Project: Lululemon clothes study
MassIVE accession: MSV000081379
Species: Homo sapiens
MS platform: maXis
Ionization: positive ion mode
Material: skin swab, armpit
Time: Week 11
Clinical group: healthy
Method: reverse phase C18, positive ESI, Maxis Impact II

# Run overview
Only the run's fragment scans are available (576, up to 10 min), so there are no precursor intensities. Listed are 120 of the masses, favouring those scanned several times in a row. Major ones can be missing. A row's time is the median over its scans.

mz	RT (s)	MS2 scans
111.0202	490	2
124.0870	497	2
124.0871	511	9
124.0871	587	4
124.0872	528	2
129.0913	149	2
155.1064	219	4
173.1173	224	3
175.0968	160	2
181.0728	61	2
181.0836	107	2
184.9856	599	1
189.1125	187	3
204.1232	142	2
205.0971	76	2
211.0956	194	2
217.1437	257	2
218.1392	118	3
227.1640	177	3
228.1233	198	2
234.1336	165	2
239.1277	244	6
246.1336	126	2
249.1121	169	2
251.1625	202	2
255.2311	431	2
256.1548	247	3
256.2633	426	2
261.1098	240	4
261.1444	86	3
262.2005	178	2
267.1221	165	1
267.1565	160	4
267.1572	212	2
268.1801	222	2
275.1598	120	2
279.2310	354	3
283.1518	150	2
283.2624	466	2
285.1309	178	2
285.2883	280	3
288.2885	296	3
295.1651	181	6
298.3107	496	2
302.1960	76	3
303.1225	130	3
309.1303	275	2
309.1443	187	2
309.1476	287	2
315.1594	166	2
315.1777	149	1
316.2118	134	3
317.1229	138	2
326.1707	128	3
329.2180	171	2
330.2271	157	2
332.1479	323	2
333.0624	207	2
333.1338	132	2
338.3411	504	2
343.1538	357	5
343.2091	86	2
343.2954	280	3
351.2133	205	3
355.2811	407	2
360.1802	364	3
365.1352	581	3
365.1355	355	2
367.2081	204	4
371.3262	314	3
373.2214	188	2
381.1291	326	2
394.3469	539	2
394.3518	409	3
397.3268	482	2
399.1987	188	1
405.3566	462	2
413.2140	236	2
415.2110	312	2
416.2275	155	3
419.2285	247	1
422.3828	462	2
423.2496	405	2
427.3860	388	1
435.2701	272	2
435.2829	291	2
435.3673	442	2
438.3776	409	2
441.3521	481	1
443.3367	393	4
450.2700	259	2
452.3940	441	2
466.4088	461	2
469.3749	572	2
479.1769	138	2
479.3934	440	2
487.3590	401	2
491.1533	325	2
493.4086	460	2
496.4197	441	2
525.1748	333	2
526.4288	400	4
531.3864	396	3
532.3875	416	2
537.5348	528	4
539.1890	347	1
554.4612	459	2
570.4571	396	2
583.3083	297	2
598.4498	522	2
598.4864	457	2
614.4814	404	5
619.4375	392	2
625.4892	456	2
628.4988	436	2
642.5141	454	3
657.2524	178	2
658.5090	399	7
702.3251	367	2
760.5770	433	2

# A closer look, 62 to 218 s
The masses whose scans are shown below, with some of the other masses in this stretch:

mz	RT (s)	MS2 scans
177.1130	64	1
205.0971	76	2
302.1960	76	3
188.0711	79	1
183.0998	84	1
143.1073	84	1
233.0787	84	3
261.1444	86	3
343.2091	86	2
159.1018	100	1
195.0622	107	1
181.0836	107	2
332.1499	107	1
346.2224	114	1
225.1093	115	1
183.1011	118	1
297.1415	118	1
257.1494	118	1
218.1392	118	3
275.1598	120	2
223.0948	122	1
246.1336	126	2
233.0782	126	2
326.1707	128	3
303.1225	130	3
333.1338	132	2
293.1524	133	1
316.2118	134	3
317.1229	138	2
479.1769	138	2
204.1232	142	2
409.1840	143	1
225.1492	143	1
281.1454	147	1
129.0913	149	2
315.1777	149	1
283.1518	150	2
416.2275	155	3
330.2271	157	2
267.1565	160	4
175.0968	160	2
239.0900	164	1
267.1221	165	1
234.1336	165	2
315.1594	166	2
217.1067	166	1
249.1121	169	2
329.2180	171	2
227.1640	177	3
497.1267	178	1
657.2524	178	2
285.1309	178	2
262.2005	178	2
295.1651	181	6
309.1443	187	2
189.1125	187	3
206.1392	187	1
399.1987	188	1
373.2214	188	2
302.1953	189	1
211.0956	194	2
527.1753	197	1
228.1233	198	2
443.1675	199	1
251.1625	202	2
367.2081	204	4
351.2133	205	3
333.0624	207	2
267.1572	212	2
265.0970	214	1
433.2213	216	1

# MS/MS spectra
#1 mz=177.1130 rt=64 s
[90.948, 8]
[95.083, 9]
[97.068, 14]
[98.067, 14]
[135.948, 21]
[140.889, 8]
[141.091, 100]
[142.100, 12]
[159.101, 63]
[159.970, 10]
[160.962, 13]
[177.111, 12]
Best ion formula, uncertain: C8H17O4+.
Assigned peaks: 141.091 = C8H13O2+ (loss of 2 H2O); 159.101 = C8H15O3+ (loss of H2O); 177.111 = C8H17O4+ precursor

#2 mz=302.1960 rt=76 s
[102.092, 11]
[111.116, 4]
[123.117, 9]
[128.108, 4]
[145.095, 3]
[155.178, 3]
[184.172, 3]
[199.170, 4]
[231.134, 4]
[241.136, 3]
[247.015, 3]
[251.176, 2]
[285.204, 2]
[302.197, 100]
[M+H]+ of C15H27NO5; best candidate, uncertain: CC1(C)CC(OC(=O)CCC(=O)O)CC(C)(C)N1CCO. A better scan would help confirm this.
Structure candidates for C15H27NO5 [M+H]+, most likely first: CC1(C)CC(OC(=O)CCC(=O)O)CC(C)(C)N1CCO: 0.60; CC1(C)CC(O)CC(C)(C)N1CCOC(=O)CCC(=O)O: 0.04; CCON1C(C)(C)CC(OC(=O)CCC(=O)O)CC1(C)C: 0.03; CC(O)N1C(C)(C)CC(OC(=O)CCC(=O)O)CC1(C)C: 0.03; not listed: 0.30
Assigned peaks: 102.092 = C5H12NO+; 111.116 = C8H15+ (loss of C7H13NO5); 123.117 = C9H15+ (loss of C6H13NO5); 128.108 = C7H14NO+ (loss of C8H14O4); 155.178 = C11H23+ (loss of C4H5NO5); 184.172 = C11H22NO+ (loss of C4H6O4); 199.170 = C12H23O2+ (loss of C3H5NO3); 302.197 = C15H28NO5+ precursor

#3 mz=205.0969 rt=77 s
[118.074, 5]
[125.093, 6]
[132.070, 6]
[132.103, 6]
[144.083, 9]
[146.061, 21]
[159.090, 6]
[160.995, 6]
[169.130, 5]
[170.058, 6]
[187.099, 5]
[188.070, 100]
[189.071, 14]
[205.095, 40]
[M+H]+ of C11H12N2O2, probably Tryptophan, NC(Cc1c[nH]c2ccccc12)C(=O)O. Likely class: Indoles and derivatives. A better scan would help confirm this.
Structure candidates for C11H12N2O2 [M+H]+, most likely first: Tryptophan, NC(Cc1c[nH]c2ccccc12)C(=O)O: 0.72; not listed: 0.28
Assigned peaks: 146.061 = C9H8NO+ (loss of C2H5NO); 159.090 = C10H11N2+ tryptophan immonium; 188.070 = C11H10NO2+ (loss of NH3); 205.095 = C11H13N2O2+ precursor

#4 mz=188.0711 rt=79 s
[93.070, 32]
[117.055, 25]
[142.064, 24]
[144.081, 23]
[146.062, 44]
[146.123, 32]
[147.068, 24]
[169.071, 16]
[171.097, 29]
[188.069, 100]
Elutes with scan 3, and the two masses fit one molecule, C11H12N2O2, as [M+H]+ there and [M+H-NH3]+ here. So this ion is probably C11H10NO2+.

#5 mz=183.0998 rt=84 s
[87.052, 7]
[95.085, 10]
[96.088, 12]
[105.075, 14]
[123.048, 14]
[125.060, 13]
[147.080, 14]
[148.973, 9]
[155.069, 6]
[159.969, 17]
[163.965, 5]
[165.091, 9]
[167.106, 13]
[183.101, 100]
Best ion formula, uncertain: C10H15O3+. A better scan would help confirm this.

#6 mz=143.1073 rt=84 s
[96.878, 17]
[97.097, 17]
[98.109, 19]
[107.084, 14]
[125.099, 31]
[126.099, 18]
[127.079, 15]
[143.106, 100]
C8H15O2+; most likely C8H14O2 as [M+H]+. No structure assigned.

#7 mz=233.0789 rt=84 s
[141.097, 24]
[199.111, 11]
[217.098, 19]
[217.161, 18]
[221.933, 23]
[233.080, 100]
Best ion formula, uncertain: C11H14NaO4+. A better scan would help confirm this.

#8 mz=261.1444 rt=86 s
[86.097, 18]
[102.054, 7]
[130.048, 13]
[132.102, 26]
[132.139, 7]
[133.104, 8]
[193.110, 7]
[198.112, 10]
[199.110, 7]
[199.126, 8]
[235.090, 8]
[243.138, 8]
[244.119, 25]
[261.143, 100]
C11H21N2O5+; most likely C11H20N2O5 as [M+H]+. No structure assigned.

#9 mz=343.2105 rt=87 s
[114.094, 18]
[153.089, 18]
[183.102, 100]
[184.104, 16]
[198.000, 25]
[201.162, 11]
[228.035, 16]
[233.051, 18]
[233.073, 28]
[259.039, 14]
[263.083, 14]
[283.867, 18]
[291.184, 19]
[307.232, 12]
Best ion formula, uncertain: C16H32NaO6+. A better scan would help confirm this. Much of the strong signal is not assigned to this ion.

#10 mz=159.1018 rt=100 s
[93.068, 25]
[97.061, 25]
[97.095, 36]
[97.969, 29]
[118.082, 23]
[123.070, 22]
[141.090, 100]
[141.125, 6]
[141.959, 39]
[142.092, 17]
C8H15O3+; most likely C8H14O3 as [M+H]+. No structure assigned. Much of the strong signal is not assigned to this ion.

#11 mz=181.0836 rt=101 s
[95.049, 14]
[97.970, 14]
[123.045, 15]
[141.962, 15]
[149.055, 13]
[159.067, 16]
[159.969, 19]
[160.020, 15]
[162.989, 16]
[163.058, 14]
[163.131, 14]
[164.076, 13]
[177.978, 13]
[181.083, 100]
Ion formula C8H14NaO3+; adduct and structure open. Another ion of the same compound would help confirm this. Much of the strong signal is not assigned to this ion.

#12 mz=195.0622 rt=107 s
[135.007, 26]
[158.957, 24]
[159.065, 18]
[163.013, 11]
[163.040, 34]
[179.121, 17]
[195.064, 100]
Best ion formula, uncertain: C8H12NaO4+. A better scan would help confirm this.

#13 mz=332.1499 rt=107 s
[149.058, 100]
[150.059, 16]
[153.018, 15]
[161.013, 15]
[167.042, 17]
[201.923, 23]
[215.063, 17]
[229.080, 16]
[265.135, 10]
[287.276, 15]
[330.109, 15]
Best ion formula, uncertain: C18H22NO5+. A better scan would help confirm this.
Assigned peaks: 149.058 = C9H9O2+ (loss of C9H13NO3); 153.018 = C7H5O4+ (loss of C11H17NO)

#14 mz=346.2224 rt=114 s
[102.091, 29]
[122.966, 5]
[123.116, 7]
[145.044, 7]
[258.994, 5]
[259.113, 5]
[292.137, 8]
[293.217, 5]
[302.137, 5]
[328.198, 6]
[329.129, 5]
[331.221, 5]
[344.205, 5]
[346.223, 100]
Formula candidates: C17H32NO6+ 0.11.

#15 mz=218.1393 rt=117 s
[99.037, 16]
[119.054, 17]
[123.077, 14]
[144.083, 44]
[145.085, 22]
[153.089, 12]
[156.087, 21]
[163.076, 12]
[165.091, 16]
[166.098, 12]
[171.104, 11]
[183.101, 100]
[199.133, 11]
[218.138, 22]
Best ion formula, uncertain: C10H20NO4+.

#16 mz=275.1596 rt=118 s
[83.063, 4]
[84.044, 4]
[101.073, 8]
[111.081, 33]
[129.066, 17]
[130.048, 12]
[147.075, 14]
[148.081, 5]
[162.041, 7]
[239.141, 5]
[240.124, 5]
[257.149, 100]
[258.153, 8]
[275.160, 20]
[M+H]+ of C12H22N2O5; best candidate, uncertain: N(2)-(3-hydroxy-3-methylhexanoyl)-glutamine, CCCC(C)(O)CC(=O)NC(CCC(N)=O)C(=O)O.
Structure candidates for C12H22N2O5 [M+H]+, most likely first: N(2)-(3-hydroxy-3-methylhexanoyl)-glutamine, CCCC(C)(O)CC(=O)NC(CCC(N)=O)C(=O)O: 0.58; not listed: 0.42
Assigned peaks: 101.073 = C4H9N2O+ (loss of C8H14O4); 111.081 = C7H11O+ (loss of C5H12N2O4); 129.066 = C5H9N2O2+ (loss of C7H14O3); 130.048 = C5H8NO3+ (loss of C7H15NO2); 147.075 = C5H11N2O3+ (loss of C7H12O2); 162.041 = C5H8NO5+ (loss of C7H15N); 239.141 = C12H19N2O3+ (loss of 2 H2O); 240.124 = C12H18NO4+ (loss of H2O + NH3); 257.149 = C12H21N2O4+ (loss of H2O); 275.160 = C12H23N2O5+ precursor

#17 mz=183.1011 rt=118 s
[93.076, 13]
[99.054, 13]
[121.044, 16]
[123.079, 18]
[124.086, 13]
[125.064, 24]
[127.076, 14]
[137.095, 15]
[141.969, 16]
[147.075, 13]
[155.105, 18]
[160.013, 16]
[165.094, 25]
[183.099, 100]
Mass differences fit CO to 155.105, CH2O2 to 137.095, C2H4O2 to 123.079.

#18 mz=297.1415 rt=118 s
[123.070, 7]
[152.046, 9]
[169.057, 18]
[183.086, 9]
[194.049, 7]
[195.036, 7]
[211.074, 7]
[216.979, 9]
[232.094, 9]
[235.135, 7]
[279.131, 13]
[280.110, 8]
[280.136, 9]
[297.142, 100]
Elutes with scan 16, and the two masses fit one molecule, C12H22N2O5, as [M+H]+ there and [M+Na]+ here. So this ion is probably C12H22N2NaO5+.

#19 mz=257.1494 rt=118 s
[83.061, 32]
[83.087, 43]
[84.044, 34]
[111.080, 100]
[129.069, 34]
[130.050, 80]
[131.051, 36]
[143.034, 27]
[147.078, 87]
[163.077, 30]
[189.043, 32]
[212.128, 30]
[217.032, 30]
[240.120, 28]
Mass differences fit CH3NO to 212.128. Fragments with one fitting formula: 83.087 C6H11+.

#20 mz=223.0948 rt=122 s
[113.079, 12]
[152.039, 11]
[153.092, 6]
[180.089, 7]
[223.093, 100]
Best ion formula, uncertain: C10H16NaO4+. Another ion of the same compound would help confirm this.

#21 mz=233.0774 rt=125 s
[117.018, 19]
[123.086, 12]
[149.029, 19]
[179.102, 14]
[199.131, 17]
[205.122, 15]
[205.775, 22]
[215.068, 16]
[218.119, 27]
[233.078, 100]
Best ion formula, uncertain: C11H14NaO4+. Another ion of the same compound would help confirm this.

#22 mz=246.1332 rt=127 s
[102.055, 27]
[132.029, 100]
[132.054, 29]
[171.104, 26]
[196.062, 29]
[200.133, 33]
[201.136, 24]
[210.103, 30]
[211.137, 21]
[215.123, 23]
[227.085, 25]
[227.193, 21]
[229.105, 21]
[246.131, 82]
Best ion formula, uncertain: C11H20NO5+. A better scan would help confirm this.

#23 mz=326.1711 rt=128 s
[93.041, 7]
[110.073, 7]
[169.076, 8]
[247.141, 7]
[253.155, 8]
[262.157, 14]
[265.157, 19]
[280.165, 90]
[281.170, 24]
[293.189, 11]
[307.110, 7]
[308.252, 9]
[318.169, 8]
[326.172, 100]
C15H24N3O5+; most likely C15H23N3O5 as [M+H]+. No structure assigned. Likely class: Carboxylic acids and derivatives. A better scan would help confirm this.
Structure candidates for C15H23N3O5 [M+H]+, most likely first: O=C(O)CCCCCCCC(=O)NC(Cc1cnc[nH]1)C(=O)O (in silico): 0.14; not listed: 0.86
Assigned peaks: 169.076 = C11H9N2+; 253.155 = C13H21N2O3+ (loss of C2H3NO2); 262.157 = C14H20N3O2+ (loss of CH2O2 + H2O); 265.157 = C14H21N2O3+ (loss of CH3NO2); 280.165 = C14H22N3O3+ (loss of CH2O2); 326.172 = C15H24N3O5+ precursor

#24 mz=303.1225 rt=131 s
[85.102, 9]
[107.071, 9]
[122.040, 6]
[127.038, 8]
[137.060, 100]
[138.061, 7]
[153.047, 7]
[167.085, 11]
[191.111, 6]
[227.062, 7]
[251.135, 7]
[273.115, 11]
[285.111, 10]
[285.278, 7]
Best ion formula, uncertain: C17H19O5+.
Structure candidates for C17H18O5 [M+H]+, most likely first: COc1ccc(CCC(=O)c2c(O)cc(C)cc2O)cc1O: 0.07; 1,3-bis(4-hydroxy-3-methoxyphenyl)propan-2-one, COc1cc(CC(=O)Cc2ccc(O)c(OC)c2)ccc1O: 0.03; not listed: 0.90
Assigned peaks: 85.102 = C6H13+; 107.071 = C4H11O3+ (loss of C13H8O2); 127.038 = C6H7O3+ (loss of C11H12O2); 137.060 = C8H9O2+ (loss of C9H10O3); 167.085 = C13H11+ (loss of C4H8O5); 273.115 = C16H17O4+ (loss of CH2O); 285.111 = C17H17O4+ (loss of H2O)

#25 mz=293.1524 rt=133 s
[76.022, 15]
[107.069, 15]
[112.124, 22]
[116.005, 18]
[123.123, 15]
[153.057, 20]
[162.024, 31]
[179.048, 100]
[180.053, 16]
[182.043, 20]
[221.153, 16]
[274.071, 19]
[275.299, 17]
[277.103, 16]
[M+H]+ of C12H24N2O4S; probably S-(1-hydroxy-3-methylhexan-3-yl)-cysteinylglycine, CCCC(C)(CCO)SCC(N)C(=O)NCC(=O)O or a near isomer.
Assigned peaks: 76.022 = C2H6NS+; 107.069 = C4H11O3+ (loss of C8H14N2OS); 153.057 = C5H13O3S+ (loss of C7H12N2O); 162.024 = C5H8NO3S+ (loss of C7H17NO); 179.048 = C5H11N2O3S+ (loss of C7H14O)

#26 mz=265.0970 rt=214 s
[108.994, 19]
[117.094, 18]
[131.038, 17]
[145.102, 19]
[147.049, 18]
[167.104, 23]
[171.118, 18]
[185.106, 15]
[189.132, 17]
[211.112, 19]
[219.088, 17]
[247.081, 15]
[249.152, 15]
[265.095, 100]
Best ion formula, uncertain: C16H13N2O2+. A better scan would help confirm this.

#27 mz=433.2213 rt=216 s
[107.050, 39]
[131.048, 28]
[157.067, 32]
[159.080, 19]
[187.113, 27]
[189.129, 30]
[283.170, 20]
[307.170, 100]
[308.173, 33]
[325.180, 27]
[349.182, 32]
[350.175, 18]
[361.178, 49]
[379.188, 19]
C24H33O7+; most likely C24H32O7 as [M+H]+. No structure assigned. A better scan would help confirm this.
Assigned peaks: 107.050 = C7H7O+; 131.048 = C9H7O+; 159.080 = C11H11O+; 187.113 = C13H15O+; 189.129 = C13H17O+; 283.170 = C19H23O2+ (loss of C5H10O5); 307.170 = C21H23O2+; 325.180 = C21H25O3+ (loss of C3H8O4); 349.182 = C23H25O3+; 361.178 = C24H25O3+; 379.188 = C24H27O4+ (loss of 3 H2O)

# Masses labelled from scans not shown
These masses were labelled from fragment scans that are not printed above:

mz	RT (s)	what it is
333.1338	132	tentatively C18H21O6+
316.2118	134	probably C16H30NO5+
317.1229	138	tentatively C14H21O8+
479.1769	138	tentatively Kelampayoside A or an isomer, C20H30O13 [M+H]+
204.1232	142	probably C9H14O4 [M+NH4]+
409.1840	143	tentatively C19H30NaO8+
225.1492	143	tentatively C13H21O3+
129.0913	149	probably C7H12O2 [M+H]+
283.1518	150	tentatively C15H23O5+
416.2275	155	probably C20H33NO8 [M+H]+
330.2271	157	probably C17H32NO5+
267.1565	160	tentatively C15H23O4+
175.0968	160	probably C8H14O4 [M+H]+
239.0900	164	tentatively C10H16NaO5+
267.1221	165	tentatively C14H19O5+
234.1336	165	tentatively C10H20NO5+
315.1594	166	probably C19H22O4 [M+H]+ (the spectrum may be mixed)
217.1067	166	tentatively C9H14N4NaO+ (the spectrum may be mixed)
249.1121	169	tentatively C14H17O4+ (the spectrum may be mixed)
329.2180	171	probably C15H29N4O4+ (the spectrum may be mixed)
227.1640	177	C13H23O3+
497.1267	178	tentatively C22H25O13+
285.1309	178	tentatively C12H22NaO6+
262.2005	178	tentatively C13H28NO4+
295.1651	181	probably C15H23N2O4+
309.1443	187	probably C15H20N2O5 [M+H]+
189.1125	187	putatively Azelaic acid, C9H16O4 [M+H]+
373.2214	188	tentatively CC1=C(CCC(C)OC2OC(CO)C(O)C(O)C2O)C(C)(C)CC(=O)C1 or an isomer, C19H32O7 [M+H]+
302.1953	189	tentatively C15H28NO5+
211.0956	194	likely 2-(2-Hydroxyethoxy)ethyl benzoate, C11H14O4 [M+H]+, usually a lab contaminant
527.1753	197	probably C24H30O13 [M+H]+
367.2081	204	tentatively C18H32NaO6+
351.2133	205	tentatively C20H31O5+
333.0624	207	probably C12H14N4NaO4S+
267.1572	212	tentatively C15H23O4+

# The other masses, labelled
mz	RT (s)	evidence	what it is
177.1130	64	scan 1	tentatively C8H17O4+
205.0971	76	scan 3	likely Tryptophan, C11H12N2O2 [M+H]+
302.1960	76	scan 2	tentatively CC1(C)CC(OC(=O)CCC(=O)O)CC(C)(C)N1CCO, C15H27NO5 [M+H]+, usually a lab contaminant
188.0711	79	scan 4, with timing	probably [M+H-NH3]+ of the molecule that gives 205.0971 (likely Tryptophan)
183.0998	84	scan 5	tentatively C10H15O3+
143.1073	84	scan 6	probably C8H14O2 [M+H]+
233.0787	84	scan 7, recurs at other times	tentatively C11H14NaO4+ (perhaps background, or a peak's tail)
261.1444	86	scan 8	probably C11H20N2O5 [M+H]+
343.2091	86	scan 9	tentatively C16H32NaO6+ (the spectrum may be mixed)
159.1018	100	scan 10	probably C8H14O3 [M+H]+ (the spectrum may be mixed)
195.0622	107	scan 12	tentatively C8H12NaO4+
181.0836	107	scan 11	probably C8H14NaO3+ (the spectrum may be mixed)
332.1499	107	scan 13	tentatively C18H22NO5+
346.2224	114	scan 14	unlabelled
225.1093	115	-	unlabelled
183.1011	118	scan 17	unlabelled
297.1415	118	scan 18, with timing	probably [M+Na]+ of the molecule that gives 275.1598 (tentatively N(2)-(3-hydroxy-3-methylhexanoyl)-glutamine)
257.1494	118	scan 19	unlabelled
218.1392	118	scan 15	tentatively C10H20NO4+
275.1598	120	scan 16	tentatively N(2)-(3-hydroxy-3-methylhexanoyl)-glutamine, C12H22N2O5 [M+H]+
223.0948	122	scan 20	tentatively C10H16NaO4+
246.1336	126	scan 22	tentatively C11H20NO5+
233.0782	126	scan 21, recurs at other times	tentatively C11H14NaO4+ (perhaps background, or a peak's tail)
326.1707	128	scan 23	probably C15H23N3O5 [M+H]+
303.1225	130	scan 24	tentatively C17H19O5+
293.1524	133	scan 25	likely S-(1-hydroxy-3-methylhexan-3-yl)-cysteinylglycine or an isomer, C12H24N2O4S [M+H]+
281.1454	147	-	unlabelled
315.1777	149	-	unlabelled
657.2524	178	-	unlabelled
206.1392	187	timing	probably [M+NH4]+ of the molecule that gives 189.1125 (putatively Azelaic acid)
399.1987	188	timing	probably [2M+Na]+ of the molecule that gives 189.1125 (putatively Azelaic acid)
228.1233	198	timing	probably [M+NH4]+ of the molecule that gives 211.0956 (likely 2-(2-Hydroxyethoxy)ethyl benzoate), usually a lab contaminant
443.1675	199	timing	probably [2M+Na]+ of the molecule that gives 211.0956 (likely 2-(2-Hydroxyethoxy)ethyl benzoate), usually a lab contaminant
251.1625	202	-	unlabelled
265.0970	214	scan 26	tentatively C16H13N2O2+
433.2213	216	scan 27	probably C24H32O7 [M+H]+

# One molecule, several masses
- At 76 s, 2 masses probably come from one molecule, likely Tryptophan (C11H12N2O2): 205.0971 [M+H]+ and 188.0711 [M+H-NH3]+.
- At 120 s, 2 masses probably come from one molecule, tentatively N(2)-(3-hydroxy-3-methylhexanoyl)-glutamine (C12H22N2O5): 275.1598 [M+H]+ and 297.1415 [M+Na]+.
- At 187 s, 3 masses probably come from one molecule, putatively Azelaic acid (C9H16O4): 189.1125 [M+H]+, 206.1392 [M+NH4]+ and 399.1987 [2M+Na]+.
- At 194 s, 3 masses probably come from one molecule, likely 2-(2-Hydroxyethoxy)ethyl benzoate (C11H14O4), usually a lab contaminant: 211.0956 [M+H]+, 228.1233 [M+NH4]+ and 443.1675 [2M+Na]+.